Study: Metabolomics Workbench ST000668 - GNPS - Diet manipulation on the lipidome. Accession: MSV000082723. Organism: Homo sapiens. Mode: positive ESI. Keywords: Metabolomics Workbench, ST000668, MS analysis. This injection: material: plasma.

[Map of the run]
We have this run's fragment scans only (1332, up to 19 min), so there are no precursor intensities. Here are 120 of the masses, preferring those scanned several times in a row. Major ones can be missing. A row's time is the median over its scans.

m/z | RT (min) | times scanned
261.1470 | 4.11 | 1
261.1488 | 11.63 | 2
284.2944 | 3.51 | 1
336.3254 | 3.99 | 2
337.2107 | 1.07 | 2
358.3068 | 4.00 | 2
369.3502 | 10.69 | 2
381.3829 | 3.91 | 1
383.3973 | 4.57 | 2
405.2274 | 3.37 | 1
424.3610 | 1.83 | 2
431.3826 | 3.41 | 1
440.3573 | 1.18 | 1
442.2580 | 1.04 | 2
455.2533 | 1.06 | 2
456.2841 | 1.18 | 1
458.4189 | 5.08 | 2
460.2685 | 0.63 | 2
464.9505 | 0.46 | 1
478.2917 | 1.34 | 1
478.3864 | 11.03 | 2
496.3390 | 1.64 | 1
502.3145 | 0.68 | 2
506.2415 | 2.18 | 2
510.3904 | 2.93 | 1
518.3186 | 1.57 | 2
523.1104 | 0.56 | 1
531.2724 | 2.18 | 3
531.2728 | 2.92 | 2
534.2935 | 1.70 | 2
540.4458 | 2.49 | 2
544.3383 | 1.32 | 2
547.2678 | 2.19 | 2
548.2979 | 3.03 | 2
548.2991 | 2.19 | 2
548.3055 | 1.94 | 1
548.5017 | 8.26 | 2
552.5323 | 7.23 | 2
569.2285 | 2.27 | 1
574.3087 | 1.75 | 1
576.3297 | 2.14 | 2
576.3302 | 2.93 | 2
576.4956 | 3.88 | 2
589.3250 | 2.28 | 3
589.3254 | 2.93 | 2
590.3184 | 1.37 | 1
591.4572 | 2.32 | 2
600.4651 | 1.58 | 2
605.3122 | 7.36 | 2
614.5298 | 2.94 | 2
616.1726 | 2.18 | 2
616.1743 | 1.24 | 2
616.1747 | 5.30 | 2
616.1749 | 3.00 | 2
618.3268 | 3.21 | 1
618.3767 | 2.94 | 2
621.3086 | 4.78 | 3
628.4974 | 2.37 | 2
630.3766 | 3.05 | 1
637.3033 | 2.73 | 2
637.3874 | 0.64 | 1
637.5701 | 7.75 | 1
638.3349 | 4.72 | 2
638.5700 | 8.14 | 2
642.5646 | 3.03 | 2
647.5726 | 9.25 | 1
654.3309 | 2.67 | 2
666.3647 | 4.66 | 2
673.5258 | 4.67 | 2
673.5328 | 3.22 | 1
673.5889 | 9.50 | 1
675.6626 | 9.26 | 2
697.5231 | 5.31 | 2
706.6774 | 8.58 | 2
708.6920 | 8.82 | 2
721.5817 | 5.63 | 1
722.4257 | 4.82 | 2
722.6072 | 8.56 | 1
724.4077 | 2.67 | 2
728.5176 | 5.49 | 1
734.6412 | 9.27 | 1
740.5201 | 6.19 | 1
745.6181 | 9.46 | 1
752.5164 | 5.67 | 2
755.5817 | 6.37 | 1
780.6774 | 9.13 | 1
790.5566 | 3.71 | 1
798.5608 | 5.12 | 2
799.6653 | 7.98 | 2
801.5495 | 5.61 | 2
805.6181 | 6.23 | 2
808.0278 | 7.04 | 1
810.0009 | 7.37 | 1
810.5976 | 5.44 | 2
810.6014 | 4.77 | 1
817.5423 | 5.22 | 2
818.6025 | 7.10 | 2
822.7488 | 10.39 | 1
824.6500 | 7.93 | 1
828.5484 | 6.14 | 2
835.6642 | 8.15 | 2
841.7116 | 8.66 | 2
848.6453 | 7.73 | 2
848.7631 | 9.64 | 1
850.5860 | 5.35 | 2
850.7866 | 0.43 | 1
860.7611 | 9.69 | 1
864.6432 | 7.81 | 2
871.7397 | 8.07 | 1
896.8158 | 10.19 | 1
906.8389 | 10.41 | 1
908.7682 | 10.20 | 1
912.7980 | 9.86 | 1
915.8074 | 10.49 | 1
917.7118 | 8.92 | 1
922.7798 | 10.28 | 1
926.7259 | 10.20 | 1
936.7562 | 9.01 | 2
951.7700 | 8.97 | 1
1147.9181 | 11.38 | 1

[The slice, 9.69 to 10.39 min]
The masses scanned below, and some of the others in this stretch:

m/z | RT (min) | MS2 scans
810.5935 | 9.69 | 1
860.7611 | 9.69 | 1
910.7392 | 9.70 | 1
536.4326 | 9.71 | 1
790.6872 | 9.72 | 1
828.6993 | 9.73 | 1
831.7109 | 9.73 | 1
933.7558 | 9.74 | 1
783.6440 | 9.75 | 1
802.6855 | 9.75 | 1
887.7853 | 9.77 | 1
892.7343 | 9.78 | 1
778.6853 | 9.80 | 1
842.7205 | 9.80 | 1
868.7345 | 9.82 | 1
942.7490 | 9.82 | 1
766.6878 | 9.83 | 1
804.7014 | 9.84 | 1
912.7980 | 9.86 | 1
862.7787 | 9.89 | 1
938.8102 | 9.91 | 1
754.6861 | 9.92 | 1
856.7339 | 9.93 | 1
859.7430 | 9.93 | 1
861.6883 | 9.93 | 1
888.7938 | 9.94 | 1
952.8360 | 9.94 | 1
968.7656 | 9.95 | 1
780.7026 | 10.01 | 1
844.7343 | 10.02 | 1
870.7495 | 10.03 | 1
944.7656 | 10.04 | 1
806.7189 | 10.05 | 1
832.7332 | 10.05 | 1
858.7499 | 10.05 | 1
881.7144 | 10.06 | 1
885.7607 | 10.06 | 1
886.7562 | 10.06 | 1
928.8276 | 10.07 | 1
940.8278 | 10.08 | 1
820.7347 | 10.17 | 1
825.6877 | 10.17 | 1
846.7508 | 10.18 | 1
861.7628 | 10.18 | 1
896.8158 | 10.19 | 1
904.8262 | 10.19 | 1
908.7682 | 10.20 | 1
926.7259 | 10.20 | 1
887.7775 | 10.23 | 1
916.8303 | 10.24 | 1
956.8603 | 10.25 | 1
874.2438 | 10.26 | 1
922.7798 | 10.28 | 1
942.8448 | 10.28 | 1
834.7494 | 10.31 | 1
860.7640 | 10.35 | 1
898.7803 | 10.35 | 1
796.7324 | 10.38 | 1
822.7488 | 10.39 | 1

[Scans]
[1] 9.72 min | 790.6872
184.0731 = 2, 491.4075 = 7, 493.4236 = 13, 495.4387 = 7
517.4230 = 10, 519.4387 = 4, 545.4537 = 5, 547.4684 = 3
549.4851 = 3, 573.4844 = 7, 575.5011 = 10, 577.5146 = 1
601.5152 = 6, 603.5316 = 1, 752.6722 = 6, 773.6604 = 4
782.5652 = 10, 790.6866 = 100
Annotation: Ion formula C49H92NO6+; adduct and structure open. Confidence 1.00. Class: Glycerolipids.
Annotated peaks: 491.4075: C31H55O4+; 493.4236: C31H57O4+; 495.4387: C31H59O4+; 517.4230: C33H57O4+; 519.4387: C33H59O4+; 545.4537: C35H61O4+; 547.4684: C35H63O4+; 549.4851: C35H65O4+; 573.4844: C37H65O4+; 575.5011: C37H67O4+; 577.5146: C37H69O4+; 601.5152: C39H69O4+; 603.5316: C39H71O4+; 752.6722: C46H90NO6+; 773.6604: C49H89O6+; 790.6866: precursor

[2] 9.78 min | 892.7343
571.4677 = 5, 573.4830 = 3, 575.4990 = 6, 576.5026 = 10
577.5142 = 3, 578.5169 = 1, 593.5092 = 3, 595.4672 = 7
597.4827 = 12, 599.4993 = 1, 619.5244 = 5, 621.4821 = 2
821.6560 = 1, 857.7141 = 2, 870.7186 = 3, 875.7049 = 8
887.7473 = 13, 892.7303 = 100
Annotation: [M+NH4]+ of TG 54:8, C57H94O6 (rule-based lipid annotation).
Annotated peaks: 571.4677: C37H63O4+; 573.4830: C37H65O4+; 575.4990: C37H67O4+; 577.5142: C37H69O4+; 593.5092: C37H69O5+; 595.4672: C39H63O4+; 597.4827: C39H65O4+; 599.4993: C39H67O4+; 619.5244: C39H71O5+; 821.6560: C52H87NO6+•; 875.7049: C57H95O6+; 892.7303: precursor

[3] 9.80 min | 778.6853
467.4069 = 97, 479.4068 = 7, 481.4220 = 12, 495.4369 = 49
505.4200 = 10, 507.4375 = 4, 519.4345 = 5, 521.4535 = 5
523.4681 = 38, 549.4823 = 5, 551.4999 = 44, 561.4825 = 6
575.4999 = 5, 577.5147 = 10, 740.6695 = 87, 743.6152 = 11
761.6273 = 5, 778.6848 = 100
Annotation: Level 3: TG 45:2 | C48H88O6 | [M+NH4]+. Sum composition; the individual chains are not resolved.
Annotated peaks: 467.4069: C29H55O4+; 479.4068: C30H55O4+; 481.4220: C30H57O4+; 495.4369: C31H59O4+; 507.4375: C32H59O4+; 521.4535: C33H61O4+; 523.4681: C33H63O4+; 551.4999: C35H67O4+; 575.4999: C37H67O4+; 577.5147: C37H69O4+; 778.6848: precursor

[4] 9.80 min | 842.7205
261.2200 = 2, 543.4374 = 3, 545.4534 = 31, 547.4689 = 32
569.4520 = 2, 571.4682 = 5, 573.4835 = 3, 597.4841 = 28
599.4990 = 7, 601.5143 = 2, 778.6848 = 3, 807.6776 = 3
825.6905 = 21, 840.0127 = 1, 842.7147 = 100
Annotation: [M+NH4]+ of TG 50:5, C53H92O6 (rule-based lipid annotation).
Annotated peaks: 261.2200: C18H29O+; 543.4374: C35H59O4+; 545.4534: C35H61O4+; 547.4689: C35H63O4+; 569.4520: C37H61O4+; 571.4682: C37H63O4+; 573.4835: C37H65O4+; 597.4841: C39H65O4+; 599.4990: C39H67O4+; 601.5143: C39H69O4+; 778.6848: C52H90O4+•; 825.6905: C53H93O6+; 842.7147: precursor

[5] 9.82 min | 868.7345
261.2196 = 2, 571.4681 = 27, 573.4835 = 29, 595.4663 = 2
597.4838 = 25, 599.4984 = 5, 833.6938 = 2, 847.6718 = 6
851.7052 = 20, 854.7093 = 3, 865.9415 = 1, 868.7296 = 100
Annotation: Lipid: TG 52:6 (C55H94O6, [M+NH4]+). Only the total of carbons and double bonds is known.
Annotated peaks: 261.2196: C18H29O+; 571.4681: C37H63O4+; 573.4835: C37H65O4+; 597.4838: C39H65O4+; 599.4984: C39H67O4+; 851.7052: C55H95O6+; 868.7296: precursor

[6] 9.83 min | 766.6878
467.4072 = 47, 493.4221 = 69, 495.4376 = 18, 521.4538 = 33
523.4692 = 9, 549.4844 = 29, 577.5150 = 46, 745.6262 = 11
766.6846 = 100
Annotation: Lipid: TG 44:1 (C47H88O6, [M+NH4]+). Sum composition; the individual chains are not resolved.
Annotated peaks: 467.4072: C29H55O4+; 493.4221: C31H57O4+; 495.4376: C31H59O4+; 521.4538: C33H61O4+; 523.4692: C33H63O4+; 549.4844: C35H65O4+; 577.5150: C37H69O4+; 766.6846: precursor

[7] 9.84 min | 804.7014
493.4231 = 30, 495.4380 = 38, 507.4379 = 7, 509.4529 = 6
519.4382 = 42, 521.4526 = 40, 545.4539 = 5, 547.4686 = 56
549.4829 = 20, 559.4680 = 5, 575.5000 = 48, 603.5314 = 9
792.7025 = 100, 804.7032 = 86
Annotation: Ion formula C50H94NO6+; adduct and structure open. Confidence 0.99. Class: Glycerolipids.
Annotated peaks: 493.4231: C31H57O4+; 495.4380: C31H59O4+; 507.4379: C32H59O4+; 509.4529: C32H61O4+; 519.4382: C33H59O4+; 521.4526: C33H61O4+; 545.4539: C35H61O4+; 547.4686: C35H63O4+; 559.4680: C36H63O4+; 575.5000: C37H67O4+; 603.5314: C39H71O4+; 804.7032: precursor

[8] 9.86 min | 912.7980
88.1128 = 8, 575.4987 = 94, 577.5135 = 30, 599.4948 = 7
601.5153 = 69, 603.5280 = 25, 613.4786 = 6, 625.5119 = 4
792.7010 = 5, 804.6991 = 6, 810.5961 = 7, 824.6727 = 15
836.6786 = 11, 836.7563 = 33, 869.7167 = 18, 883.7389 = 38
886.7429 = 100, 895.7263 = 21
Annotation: Lipid: TG 55:5 (C58H102O6, [M+NH4]+). Only the total of carbons and double bonds is known.
Annotated peaks: 88.1128: C5H14N+; 575.4987: C37H67O4+; 601.5153: C39H69O4+; 613.4786: C39H65O5+; 792.7010: C49H94NO6+; 836.7563: C56H100O4+•

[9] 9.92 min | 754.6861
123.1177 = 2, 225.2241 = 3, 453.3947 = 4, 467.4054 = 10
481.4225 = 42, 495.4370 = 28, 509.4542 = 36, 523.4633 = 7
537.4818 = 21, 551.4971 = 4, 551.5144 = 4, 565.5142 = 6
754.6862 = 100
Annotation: triacylglycerol; TG 43:0; C46H88O6; [M+NH4]+.
Annotated peaks: 123.1177: C9H15+; 453.3947: C28H53O4+; 481.4225: C30H57O4+; 495.4370: C31H59O4+; 509.4542: C32H61O4+; 754.6862: precursor

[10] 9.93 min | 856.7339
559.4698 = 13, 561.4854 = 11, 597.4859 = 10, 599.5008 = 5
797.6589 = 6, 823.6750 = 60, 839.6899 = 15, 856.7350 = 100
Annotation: triacylglycerol; TG 51:5; C54H94O6; [M+NH4]+.
Annotated peaks: 559.4698: C36H63O4+; 561.4854: C36H65O4+; 597.4859: C39H65O4+; 599.5008: C39H67O4+; 797.6589: C51H89O6+; 856.7350: precursor

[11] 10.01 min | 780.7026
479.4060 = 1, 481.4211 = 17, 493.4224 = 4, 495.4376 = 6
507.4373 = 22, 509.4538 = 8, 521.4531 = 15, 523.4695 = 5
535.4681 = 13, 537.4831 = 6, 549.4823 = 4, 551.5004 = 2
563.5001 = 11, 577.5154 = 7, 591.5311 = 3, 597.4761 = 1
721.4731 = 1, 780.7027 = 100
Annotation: Lipid: TG 45:1 (C48H90O6, [M+NH4]+).
Annotated peaks: 479.4060: C30H55O4+; 481.4211: C30H57O4+; 493.4224: C31H57O4+; 495.4376: C31H59O4+; 507.4373: C32H59O4+; 509.4538: C32H61O4+; 521.4531: C33H61O4+; 523.4695: C33H63O4+; 535.4681: C34H63O4+; 551.5004: C35H67O4+; 563.5001: C36H67O4+; 577.5154: C37H69O4+; 591.5311: C38H71O4+; 780.7027: precursor

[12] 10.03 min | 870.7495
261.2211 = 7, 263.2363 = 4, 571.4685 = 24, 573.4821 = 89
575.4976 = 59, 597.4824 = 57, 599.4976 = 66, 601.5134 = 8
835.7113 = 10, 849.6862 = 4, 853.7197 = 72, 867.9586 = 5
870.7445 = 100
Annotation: Precursor ion composition C55H100NO6+; no structure assigned.
Annotated peaks: 261.2211: C18H29O+; 263.2363: C18H31O+; 571.4685: C37H63O4+; 835.7113: C55H95O5+; 870.7445: precursor

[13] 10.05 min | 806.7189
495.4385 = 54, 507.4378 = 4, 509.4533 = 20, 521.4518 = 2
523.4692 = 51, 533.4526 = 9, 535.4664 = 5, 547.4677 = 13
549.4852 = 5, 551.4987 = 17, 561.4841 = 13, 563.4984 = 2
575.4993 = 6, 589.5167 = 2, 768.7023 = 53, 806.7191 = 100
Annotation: Ion formula C50H96NO6+; adduct and structure open. Confidence 0.99. Class: Glycerolipids.
Annotated peaks: 495.4385: C31H59O4+; 507.4378: C32H59O4+; 509.4533: C32H61O4+; 523.4692: C33H63O4+; 533.4526: C34H61O4+; 547.4677: C35H63O4+; 549.4852: C35H65O4+; 551.4987: C35H67O4+; 561.4841: C36H65O4+; 575.4993: C37H67O4+; 589.5167: C38H69O4+; 768.7023: C47H94NO6+; 806.7191: precursor

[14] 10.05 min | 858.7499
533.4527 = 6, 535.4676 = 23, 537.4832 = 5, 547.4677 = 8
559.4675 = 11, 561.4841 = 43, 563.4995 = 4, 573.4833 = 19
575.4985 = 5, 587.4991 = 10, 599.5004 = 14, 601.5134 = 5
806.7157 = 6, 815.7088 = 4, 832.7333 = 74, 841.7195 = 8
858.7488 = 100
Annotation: Ion formula C54H100NO6+; adduct and structure open. Confidence 0.97. Class: Glycerolipids.
Annotated peaks: 533.4527: C34H61O4+; 535.4676: C34H63O4+; 537.4832: C34H65O4+; 547.4677: C35H63O4+; 559.4675: C36H63O4+; 561.4841: C36H65O4+; 563.4995: C36H67O4+; 573.4833: C37H65O4+; 575.4985: C37H67O4+; 587.4991: C38H67O4+; 599.5004: C39H67O4+; 815.7088: C52H95O6+; 832.7333: C52H98NO6+; 858.7488: precursor

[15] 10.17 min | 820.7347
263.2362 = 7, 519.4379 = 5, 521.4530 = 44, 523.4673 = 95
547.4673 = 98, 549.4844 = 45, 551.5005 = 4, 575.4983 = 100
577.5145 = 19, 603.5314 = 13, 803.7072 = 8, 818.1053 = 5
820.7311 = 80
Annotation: [M+NH4]+ of TG 48:2, C51H94O6 (rule-based lipid annotation). Only the total of carbons and double bonds is known.
Annotated peaks: 263.2362: C18H31O+; 519.4379: C33H59O4+; 521.4530: C33H61O4+; 549.4844: C35H65O4+; 551.5005: C35H67O4+; 577.5145: C37H69O4+; 603.5314: C39H71O4+; 803.7072: C51H95O6+; 820.7311: precursor

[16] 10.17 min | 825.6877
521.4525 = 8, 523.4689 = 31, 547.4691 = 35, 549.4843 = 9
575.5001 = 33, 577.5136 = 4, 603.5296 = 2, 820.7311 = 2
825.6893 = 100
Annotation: Comes out with scan 15, and the two masses fit one molecule, C51H94O6, as [M+NH4]+ there and [M+Na]+ here. That would make the ion C51H94NaO6+.
Annotated peaks: 577.5136: C35H70NaO4+; 825.6893: precursor

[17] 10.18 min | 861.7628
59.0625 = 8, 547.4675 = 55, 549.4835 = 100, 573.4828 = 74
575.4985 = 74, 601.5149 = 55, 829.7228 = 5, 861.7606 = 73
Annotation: Formula only (level 4): ion C53H101N2O6+; adduct uncertain.

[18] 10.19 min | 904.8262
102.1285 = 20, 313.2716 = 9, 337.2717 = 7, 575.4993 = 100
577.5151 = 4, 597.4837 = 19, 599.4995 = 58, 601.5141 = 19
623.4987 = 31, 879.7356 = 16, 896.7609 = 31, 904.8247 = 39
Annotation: Best ion formula, uncertain: C57H110NO6+.

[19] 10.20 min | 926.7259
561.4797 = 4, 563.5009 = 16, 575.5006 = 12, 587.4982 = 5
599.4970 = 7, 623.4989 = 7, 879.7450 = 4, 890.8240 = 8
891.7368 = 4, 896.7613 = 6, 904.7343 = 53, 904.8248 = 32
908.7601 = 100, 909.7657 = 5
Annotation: Best ion formula, uncertain: C59H98NaO6+. The selected precursor is its M+1 isotope peak.

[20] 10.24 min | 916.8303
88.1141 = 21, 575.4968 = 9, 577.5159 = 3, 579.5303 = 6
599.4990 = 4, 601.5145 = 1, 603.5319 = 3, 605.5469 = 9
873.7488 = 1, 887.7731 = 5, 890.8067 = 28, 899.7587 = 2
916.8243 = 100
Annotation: Best ion formula, uncertain: C58H110NO6+.

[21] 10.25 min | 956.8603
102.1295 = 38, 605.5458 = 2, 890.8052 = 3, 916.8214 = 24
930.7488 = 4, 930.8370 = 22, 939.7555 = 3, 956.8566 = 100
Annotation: Best ion formula, uncertain: C61H114NO6+. A better scan would help confirm this.

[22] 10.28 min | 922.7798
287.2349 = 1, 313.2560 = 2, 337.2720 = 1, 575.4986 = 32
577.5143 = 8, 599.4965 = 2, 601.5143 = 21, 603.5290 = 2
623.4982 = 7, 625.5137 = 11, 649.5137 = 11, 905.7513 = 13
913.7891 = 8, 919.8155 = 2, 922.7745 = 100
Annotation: Precursor ion composition C59H104NO6+; no structure assigned.
Annotated peaks: 287.2349: C20H31O+; 337.2720: C21H37O3+; 575.4986: C37H67O4+; 577.5143: C37H69O4+; 601.5143: C39H69O4+; 623.4982: C41H67O4+; 649.5137: C43H69O4+; 922.7745: precursor

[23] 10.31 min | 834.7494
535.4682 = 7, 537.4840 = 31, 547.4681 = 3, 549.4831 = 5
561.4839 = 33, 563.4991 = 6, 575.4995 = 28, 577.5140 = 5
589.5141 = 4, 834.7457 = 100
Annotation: Lipid: TG 49:2 (C52H96O6, [M+NH4]+). Sum composition; the individual chains are not resolved.
Annotated peaks: 535.4682: C34H63O4+; 537.4840: C34H65O4+; 547.4681: C35H63O4+; 549.4831: C35H65O4+; 561.4839: C36H65O4+; 563.4991: C36H67O4+; 575.4995: C37H67O4+; 589.5141: C38H69O4+; 834.7457: precursor

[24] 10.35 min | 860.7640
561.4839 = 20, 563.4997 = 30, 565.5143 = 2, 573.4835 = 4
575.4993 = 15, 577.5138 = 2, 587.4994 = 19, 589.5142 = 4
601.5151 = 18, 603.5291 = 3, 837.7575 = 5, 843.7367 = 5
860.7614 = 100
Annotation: triacylglycerol; TG 51:3; C54H98O6; [M+NH4]+.
Annotated peaks: 561.4839: C36H65O4+; 563.4997: C36H67O4+; 565.5143: C36H69O4+; 573.4835: C37H65O4+; 575.4993: C37H67O4+; 587.4994: C38H67O4+; 589.5142: C38H69O4+; 601.5151: C39H69O4+; 843.7367: C54H99O6+; 860.7614: precursor

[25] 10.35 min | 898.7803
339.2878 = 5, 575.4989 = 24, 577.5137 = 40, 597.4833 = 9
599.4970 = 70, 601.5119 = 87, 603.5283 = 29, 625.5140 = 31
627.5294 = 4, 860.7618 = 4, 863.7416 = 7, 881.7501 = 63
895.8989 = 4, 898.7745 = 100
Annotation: Formula only (level 4): ion C57H104NO6+; adduct uncertain.
Annotated peaks: 339.2878: C21H39O3+; 575.4989: C37H67O4+; 597.4833: C39H65O4+; 625.5140: C41H69O4+; 627.5294: C41H71O4+; 863.7416: C57H99O5+; 898.7745: precursor

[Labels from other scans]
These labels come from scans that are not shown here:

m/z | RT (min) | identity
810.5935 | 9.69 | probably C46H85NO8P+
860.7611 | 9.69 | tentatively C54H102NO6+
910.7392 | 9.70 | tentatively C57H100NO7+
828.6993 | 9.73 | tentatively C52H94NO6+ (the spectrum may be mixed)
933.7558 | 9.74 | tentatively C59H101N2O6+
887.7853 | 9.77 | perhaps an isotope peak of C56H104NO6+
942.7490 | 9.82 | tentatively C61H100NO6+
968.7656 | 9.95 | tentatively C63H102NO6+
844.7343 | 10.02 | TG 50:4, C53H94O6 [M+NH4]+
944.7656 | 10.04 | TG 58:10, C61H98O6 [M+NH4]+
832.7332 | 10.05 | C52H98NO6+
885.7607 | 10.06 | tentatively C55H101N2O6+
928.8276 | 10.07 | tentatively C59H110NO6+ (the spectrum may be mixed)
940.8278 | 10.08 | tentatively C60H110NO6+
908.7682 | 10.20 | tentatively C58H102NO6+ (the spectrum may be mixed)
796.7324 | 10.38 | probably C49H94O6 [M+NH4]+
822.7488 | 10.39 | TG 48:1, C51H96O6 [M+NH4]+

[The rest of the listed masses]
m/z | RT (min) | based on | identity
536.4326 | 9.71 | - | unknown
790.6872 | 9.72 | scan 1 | C49H92NO6+
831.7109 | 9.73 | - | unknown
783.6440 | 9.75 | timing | probably [M+Na]+ of the molecule that gives 778.6853 (TG 45:2)
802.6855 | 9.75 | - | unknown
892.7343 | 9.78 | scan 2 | TG 54:8, C57H94O6 [M+NH4]+
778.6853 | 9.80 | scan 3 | TG 45:2, C48H88O6 [M+NH4]+
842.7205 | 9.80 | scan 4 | TG 50:5, C53H92O6 [M+NH4]+
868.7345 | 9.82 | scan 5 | TG 52:6, C55H94O6 [M+NH4]+
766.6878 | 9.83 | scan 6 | TG 44:1, C47H88O6 [M+NH4]+
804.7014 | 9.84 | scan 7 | C50H94NO6+
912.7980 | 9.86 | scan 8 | TG 55:5, C58H102O6 [M+NH4]+
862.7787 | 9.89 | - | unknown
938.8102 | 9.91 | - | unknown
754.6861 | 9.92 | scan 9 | TG 43:0, C46H88O6 [M+NH4]+
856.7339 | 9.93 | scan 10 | TG 51:5, C54H94O6 [M+NH4]+
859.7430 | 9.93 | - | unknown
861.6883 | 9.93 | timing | probably [M+Na]+ of the molecule that gives 856.7339 (TG 51:5)
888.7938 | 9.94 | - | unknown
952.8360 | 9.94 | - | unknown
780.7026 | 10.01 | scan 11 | TG 45:1, C48H90O6 [M+NH4]+
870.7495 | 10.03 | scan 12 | C55H100NO6+
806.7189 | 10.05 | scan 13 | C50H96NO6+
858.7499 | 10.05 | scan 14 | C54H100NO6+
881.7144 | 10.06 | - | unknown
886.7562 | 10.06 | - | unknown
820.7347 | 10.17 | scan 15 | TG 48:2, C51H94O6 [M+NH4]+
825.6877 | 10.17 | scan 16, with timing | probably [M+Na]+ of the molecule that gives 820.7347 (TG 48:2)
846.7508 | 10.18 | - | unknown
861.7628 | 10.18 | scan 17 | C53H101N2O6+
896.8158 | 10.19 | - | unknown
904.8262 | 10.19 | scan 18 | tentatively C57H110NO6+
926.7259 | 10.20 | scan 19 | perhaps an isotope peak of C59H98NaO6+
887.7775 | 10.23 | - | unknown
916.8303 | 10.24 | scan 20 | tentatively C58H110NO6+
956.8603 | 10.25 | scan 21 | tentatively C61H114NO6+
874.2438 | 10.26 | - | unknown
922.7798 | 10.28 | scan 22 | C59H104NO6+
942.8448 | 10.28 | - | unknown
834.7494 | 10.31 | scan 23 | TG 49:2, C52H96O6 [M+NH4]+
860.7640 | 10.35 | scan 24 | TG 51:3, C54H98O6 [M+NH4]+
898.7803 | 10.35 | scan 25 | C57H104NO6+

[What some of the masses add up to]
- At 9.80 min, 2 masses probably come from one molecule, TG 45:2 (C48H88O6): 778.6853 [M+NH4]+ and 783.6440 [M+Na]+.
- At 9.93 min, 2 masses probably come from one molecule, TG 51:5 (C54H94O6): 856.7339 [M+NH4]+ and 861.6883 [M+Na]+.
- At 10.17 min, 2 masses probably come from one molecule, TG 48:2 (C51H94O6): 820.7347 [M+NH4]+ and 825.6877 [M+Na]+.